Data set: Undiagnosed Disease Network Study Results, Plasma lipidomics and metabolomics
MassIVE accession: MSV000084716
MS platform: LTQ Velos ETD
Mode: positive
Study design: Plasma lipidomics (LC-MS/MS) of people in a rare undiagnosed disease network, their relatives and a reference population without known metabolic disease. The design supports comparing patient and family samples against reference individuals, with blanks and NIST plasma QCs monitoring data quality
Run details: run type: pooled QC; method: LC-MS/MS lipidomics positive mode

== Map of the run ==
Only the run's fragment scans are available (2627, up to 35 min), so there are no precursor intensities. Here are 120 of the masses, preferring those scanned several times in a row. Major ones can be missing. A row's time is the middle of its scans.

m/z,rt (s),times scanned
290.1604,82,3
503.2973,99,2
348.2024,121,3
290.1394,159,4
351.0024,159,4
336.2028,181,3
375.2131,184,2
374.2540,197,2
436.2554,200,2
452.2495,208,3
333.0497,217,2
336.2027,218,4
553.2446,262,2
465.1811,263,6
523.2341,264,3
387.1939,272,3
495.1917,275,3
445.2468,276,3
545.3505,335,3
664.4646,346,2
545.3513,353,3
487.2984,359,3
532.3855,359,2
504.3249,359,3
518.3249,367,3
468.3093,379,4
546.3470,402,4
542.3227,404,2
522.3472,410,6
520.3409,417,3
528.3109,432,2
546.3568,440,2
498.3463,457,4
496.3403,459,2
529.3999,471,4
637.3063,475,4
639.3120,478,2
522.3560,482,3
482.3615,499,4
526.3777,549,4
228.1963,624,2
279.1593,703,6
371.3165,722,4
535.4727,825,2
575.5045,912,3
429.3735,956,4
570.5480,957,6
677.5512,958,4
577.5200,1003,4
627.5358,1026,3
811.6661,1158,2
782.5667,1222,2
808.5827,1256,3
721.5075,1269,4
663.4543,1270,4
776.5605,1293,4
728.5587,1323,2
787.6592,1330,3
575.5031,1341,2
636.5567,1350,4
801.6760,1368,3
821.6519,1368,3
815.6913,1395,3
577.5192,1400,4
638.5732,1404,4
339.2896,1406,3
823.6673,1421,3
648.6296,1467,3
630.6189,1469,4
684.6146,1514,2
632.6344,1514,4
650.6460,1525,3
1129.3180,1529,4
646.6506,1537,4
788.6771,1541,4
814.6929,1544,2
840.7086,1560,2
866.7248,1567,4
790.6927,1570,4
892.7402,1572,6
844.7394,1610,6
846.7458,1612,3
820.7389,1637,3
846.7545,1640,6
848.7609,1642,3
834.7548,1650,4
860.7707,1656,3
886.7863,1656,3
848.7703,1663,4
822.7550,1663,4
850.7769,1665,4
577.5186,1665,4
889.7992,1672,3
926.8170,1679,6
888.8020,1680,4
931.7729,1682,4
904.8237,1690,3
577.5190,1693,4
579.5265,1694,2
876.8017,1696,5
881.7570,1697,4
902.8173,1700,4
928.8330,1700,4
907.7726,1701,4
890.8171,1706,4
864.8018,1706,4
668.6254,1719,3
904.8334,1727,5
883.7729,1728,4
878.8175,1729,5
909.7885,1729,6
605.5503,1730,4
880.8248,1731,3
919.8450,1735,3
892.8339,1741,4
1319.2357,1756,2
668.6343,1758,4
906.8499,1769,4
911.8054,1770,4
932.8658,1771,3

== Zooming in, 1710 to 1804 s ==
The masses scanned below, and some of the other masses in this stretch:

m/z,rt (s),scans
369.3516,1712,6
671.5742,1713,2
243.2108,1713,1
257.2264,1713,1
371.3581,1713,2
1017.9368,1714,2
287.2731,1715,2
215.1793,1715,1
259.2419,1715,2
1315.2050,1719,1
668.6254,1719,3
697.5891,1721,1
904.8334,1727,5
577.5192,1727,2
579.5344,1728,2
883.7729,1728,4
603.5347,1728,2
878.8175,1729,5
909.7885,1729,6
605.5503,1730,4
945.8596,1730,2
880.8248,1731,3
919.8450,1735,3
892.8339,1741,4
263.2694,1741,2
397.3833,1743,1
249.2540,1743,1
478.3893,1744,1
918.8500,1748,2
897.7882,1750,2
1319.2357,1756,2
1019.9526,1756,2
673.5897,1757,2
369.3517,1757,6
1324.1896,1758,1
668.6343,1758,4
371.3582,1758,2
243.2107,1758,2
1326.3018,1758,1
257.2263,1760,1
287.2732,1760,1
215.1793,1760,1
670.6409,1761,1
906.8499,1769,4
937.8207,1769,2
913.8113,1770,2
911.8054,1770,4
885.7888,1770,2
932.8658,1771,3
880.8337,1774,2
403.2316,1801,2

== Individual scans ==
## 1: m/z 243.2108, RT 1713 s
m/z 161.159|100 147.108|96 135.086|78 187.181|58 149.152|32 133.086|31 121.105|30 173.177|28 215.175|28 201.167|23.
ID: The ion is C18H27+. This scan alone may not settle the call. Some main peaks are unassigned, so the spectrum may be mixed.

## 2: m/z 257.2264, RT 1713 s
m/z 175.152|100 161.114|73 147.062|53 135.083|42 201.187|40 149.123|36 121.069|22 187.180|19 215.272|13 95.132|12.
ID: The ion is C19H29+. This scan alone may not settle the call. Some main peaks are unassigned, so the spectrum may be mixed.

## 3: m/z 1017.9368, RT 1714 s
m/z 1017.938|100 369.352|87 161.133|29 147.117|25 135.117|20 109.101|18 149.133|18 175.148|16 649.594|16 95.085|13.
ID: Fragments with one fitting formula: 161.133 C12H17+, 149.133 C11H17+, 147.117 C11H15+, 135.117 C10H15+, 109.101 C8H13+, 95.085 C7H11+.

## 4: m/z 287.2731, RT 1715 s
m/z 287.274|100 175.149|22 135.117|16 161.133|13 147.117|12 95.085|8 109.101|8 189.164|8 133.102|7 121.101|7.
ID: The ion is C21H35+.
Peak assignments:
  95.085: C7H11+
  109.101: C8H13+
  121.101: C9H13+
  133.102: C10H13+
  135.117: C10H15+
  147.117: C11H15+
  161.133: C12H17+
  175.149: C13H19+
  189.164: C14H21+ loss of C7H14
  287.274: precursor

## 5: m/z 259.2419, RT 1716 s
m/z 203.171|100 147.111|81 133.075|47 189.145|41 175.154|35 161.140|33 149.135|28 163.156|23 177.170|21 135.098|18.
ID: The ion is C19H31+. This scan alone may not settle the call. Some main peaks are unassigned, so the spectrum may be mixed.

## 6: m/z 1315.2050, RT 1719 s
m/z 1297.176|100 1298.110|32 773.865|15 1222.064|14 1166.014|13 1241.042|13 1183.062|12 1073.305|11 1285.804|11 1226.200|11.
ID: The ion is C90H156NO4+. This ion alone may not settle the call.

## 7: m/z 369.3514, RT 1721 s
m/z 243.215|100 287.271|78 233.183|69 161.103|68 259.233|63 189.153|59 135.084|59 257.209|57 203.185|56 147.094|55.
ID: Best ion formula, uncertain: C27H45+. This scan alone may not settle the call. Some main peaks are unassigned, so the spectrum may be mixed.

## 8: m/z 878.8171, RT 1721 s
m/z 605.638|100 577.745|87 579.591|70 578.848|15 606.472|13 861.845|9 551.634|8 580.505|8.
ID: Best ion formula, uncertain: C55H108NO6+. This scan alone may not settle the call.

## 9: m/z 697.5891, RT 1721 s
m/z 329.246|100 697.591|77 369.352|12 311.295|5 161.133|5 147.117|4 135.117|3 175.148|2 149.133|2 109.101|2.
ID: C47H78NaO2+; most likely C47H78O2 as [M+Na]+. No structure assigned.
Peak assignments:
  147.117: C11H15+
  161.133: C12H17+
  311.295: C20H39O2+
  329.246: C20H34NaO2+
  369.352: C27H45+
  697.591: precursor

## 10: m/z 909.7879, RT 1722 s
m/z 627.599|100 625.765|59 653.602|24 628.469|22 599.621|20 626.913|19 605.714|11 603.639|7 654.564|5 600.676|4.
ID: The ion is C57H106NaO6+. This scan alone may not settle the call.

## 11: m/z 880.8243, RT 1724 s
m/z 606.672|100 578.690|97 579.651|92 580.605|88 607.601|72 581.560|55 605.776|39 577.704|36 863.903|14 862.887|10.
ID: Best ion formula, uncertain: C55H108NO6+. The selected precursor is its M+2 isotope peak.

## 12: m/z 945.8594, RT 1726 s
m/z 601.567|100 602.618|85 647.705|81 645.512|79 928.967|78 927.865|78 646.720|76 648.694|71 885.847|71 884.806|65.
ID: Best ion formula, uncertain: C59H113N2O6+. This ion alone may not settle the call.

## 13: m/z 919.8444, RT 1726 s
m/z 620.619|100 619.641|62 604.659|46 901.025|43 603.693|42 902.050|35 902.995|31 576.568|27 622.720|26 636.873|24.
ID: Best ion formula, uncertain: C57H111N2O6+. This ion alone may not settle the call.

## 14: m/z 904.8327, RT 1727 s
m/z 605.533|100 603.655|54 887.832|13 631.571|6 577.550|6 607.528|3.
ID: Best ion formula, uncertain: C57H110NO6+.

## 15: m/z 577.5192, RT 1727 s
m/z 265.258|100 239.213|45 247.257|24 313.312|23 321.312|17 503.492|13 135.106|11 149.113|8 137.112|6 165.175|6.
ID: The ion is C37H69O4+. This scan alone may not settle the call.

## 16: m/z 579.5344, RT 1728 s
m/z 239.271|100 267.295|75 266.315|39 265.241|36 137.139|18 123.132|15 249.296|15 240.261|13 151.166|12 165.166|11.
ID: The ion is C37H71O4+. This scan alone may not settle the call.

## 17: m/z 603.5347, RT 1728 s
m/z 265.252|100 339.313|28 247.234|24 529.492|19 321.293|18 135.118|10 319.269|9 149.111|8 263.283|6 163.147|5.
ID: Best ion formula, uncertain: C39H71O4+.
Peak assignments:
  135.118: C10H15+
  265.252: C18H33O+

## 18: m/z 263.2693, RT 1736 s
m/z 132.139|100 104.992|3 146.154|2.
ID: Best ion formula, uncertain: C14H35N2O2+.
Peak assignments:
  132.139: C7H18NO+

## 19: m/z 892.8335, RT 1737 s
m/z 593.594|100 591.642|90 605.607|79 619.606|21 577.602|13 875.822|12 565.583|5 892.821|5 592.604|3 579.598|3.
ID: The ion is C56H110NO6+. This scan alone may not settle the call.

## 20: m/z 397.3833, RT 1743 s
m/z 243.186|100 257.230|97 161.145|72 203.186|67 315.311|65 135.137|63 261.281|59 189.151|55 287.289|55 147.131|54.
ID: Best ion formula, uncertain: C29H49+. This scan alone may not settle the call. Some main peaks are unassigned, so the spectrum may be mixed.

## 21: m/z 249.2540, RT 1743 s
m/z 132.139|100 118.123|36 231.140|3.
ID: Fragments with one fitting formula: 132.139 C7H18NO+, 118.123 C6H16NO+.

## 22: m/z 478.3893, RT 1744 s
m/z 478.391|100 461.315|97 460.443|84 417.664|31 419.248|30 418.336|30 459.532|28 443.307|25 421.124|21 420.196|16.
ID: Best ion formula, uncertain: C29H52NO4+. This scan alone may not settle the call. Some main peaks are unassigned, so the spectrum may be mixed.

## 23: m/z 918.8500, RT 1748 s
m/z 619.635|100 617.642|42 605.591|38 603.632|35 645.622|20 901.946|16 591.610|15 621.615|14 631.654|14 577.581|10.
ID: Best ion formula, uncertain: C58H112NO6+.

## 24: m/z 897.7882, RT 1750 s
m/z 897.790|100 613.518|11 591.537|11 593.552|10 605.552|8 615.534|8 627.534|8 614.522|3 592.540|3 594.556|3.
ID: C56H106NaO6+; most likely C56H106O6 as [M+Na]+. No structure assigned. Class: Glycerolipids.
Peak assignments:
  591.537: C38H71O4+
  593.552: C38H73O4+
  605.552: C39H73O4+
  613.518: C38H70NaO4+
  627.534: C39H72NaO4+
  897.790: precursor

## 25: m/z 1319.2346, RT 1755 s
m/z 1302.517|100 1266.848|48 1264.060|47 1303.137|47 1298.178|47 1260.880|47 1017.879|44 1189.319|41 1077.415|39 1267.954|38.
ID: Best ion formula, uncertain: C90H160NO4+. This ion alone may not settle the call. Some main peaks are unassigned, so the spectrum may be mixed.

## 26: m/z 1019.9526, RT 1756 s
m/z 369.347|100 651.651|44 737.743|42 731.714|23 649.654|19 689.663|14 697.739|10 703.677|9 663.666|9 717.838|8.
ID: Best ion formula, uncertain: C72H123O2+. This scan alone may not settle the call. Some main peaks are unassigned, so the spectrum may be mixed.

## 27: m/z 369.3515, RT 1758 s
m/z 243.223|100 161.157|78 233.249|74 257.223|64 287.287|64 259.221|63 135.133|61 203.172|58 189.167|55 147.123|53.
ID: Best ion formula, uncertain: C27H45+. This scan alone may not settle the call. Some main peaks are unassigned, so the spectrum may be mixed.

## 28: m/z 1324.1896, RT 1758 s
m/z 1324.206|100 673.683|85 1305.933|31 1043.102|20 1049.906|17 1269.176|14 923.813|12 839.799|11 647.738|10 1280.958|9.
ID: Best ion formula, uncertain: C90H156NaO4+. This ion alone may not settle the call.

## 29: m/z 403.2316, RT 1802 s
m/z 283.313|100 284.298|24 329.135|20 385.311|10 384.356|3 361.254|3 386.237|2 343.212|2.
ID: Best ion formula, uncertain: C20H35O8+. This scan alone may not settle the call. Some main peaks are unassigned, so the spectrum may be mixed.

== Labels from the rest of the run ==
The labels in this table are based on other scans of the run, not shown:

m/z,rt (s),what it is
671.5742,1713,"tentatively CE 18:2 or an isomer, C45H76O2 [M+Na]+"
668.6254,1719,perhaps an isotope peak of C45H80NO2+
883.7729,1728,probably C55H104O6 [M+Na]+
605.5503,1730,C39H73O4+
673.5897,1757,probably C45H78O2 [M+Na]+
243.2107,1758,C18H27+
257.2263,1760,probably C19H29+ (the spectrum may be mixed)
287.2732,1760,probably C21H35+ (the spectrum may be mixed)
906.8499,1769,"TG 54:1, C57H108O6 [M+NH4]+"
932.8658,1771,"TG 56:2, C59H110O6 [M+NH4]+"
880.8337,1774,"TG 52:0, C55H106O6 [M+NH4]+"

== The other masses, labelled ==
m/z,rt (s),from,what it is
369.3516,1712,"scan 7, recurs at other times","tentatively C27H45+ (the spectrum may be mixed) (perhaps background, or a peak's tail)"
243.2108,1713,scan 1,probably C18H27+ (the spectrum may be mixed)
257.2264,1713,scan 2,probably C19H29+ (the spectrum may be mixed)
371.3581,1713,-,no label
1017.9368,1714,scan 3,no label
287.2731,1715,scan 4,C21H35+
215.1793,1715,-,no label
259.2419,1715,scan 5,probably C19H31+ (the spectrum may be mixed)
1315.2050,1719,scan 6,probably C90H156NO4+
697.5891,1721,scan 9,probably C47H78O2 [M+Na]+
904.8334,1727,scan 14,tentatively C57H110NO6+
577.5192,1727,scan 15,probably C37H69O4+
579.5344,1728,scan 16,probably C37H71O4+
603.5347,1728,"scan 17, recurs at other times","tentatively C39H71O4+ (perhaps background, or a peak's tail)"
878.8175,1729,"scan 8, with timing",probably [M+NH4]+ of the molecule that gives 883.7729 (C55H104O6)
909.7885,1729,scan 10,probably C57H106NaO6+
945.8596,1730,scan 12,tentatively C59H113N2O6+
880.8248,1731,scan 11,perhaps an isotope peak of C55H108NO6+
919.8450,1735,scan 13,tentatively C57H111N2O6+
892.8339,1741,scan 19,probably C56H110NO6+
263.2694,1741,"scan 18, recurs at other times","tentatively C14H35N2O2+ (perhaps background, or a peak's tail)"
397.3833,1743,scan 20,tentatively C29H49+ (the spectrum may be mixed)
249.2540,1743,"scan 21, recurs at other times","no label (perhaps background, or a peak's tail)"
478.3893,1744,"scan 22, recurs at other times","tentatively C29H52NO4+ (the spectrum may be mixed) (perhaps background, or a peak's tail)"
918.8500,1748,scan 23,tentatively C58H112NO6+
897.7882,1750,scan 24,probably C56H106O6 [M+Na]+
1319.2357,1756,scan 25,tentatively C90H160NO4+ (the spectrum may be mixed)
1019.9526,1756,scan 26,tentatively C72H123O2+ (the spectrum may be mixed)
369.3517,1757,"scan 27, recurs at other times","tentatively C27H45+ (the spectrum may be mixed) (perhaps background, or a peak's tail)"
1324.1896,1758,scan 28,tentatively C90H156NaO4+
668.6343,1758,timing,probably [M+NH4]+ of the molecule that gives 673.5897 (C45H78O2)
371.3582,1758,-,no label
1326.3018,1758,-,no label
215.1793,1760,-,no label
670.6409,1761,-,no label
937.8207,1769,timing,probably [M+Na]+ of the molecule that gives 932.8658 (TG 56:2)
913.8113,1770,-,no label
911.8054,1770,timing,probably [M+Na]+ of the molecule that gives 906.8499 (TG 54:1)
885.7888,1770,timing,probably [M+Na]+ of the molecule that gives 880.8337 (TG 52:0)
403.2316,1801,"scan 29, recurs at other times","tentatively C20H35O8+ (the spectrum may be mixed) (perhaps background, or a peak's tail)"

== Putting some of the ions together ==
- At 1728 s, 2 masses probably come from one molecule, C55H104O6: 883.7729 [M+Na]+ and 878.8175 [M+NH4]+.
- At 1757 s, 2 masses probably come from one molecule, C45H78O2: 673.5897 [M+Na]+ and 668.6343 [M+NH4]+.
- At 1769 s, 2 masses probably come from one molecule, TG 54:1 (C57H108O6): 906.8499 [M+NH4]+ and 911.8054 [M+Na]+.
- At 1771 s, 2 masses probably come from one molecule, TG 56:2 (C59H110O6): 932.8658 [M+NH4]+ and 937.8207 [M+Na]+.
- At 1774 s, 2 masses probably come from one molecule, TG 52:0 (C55H106O6): 880.8337 [M+NH4]+ and 885.7888 [M+Na]+.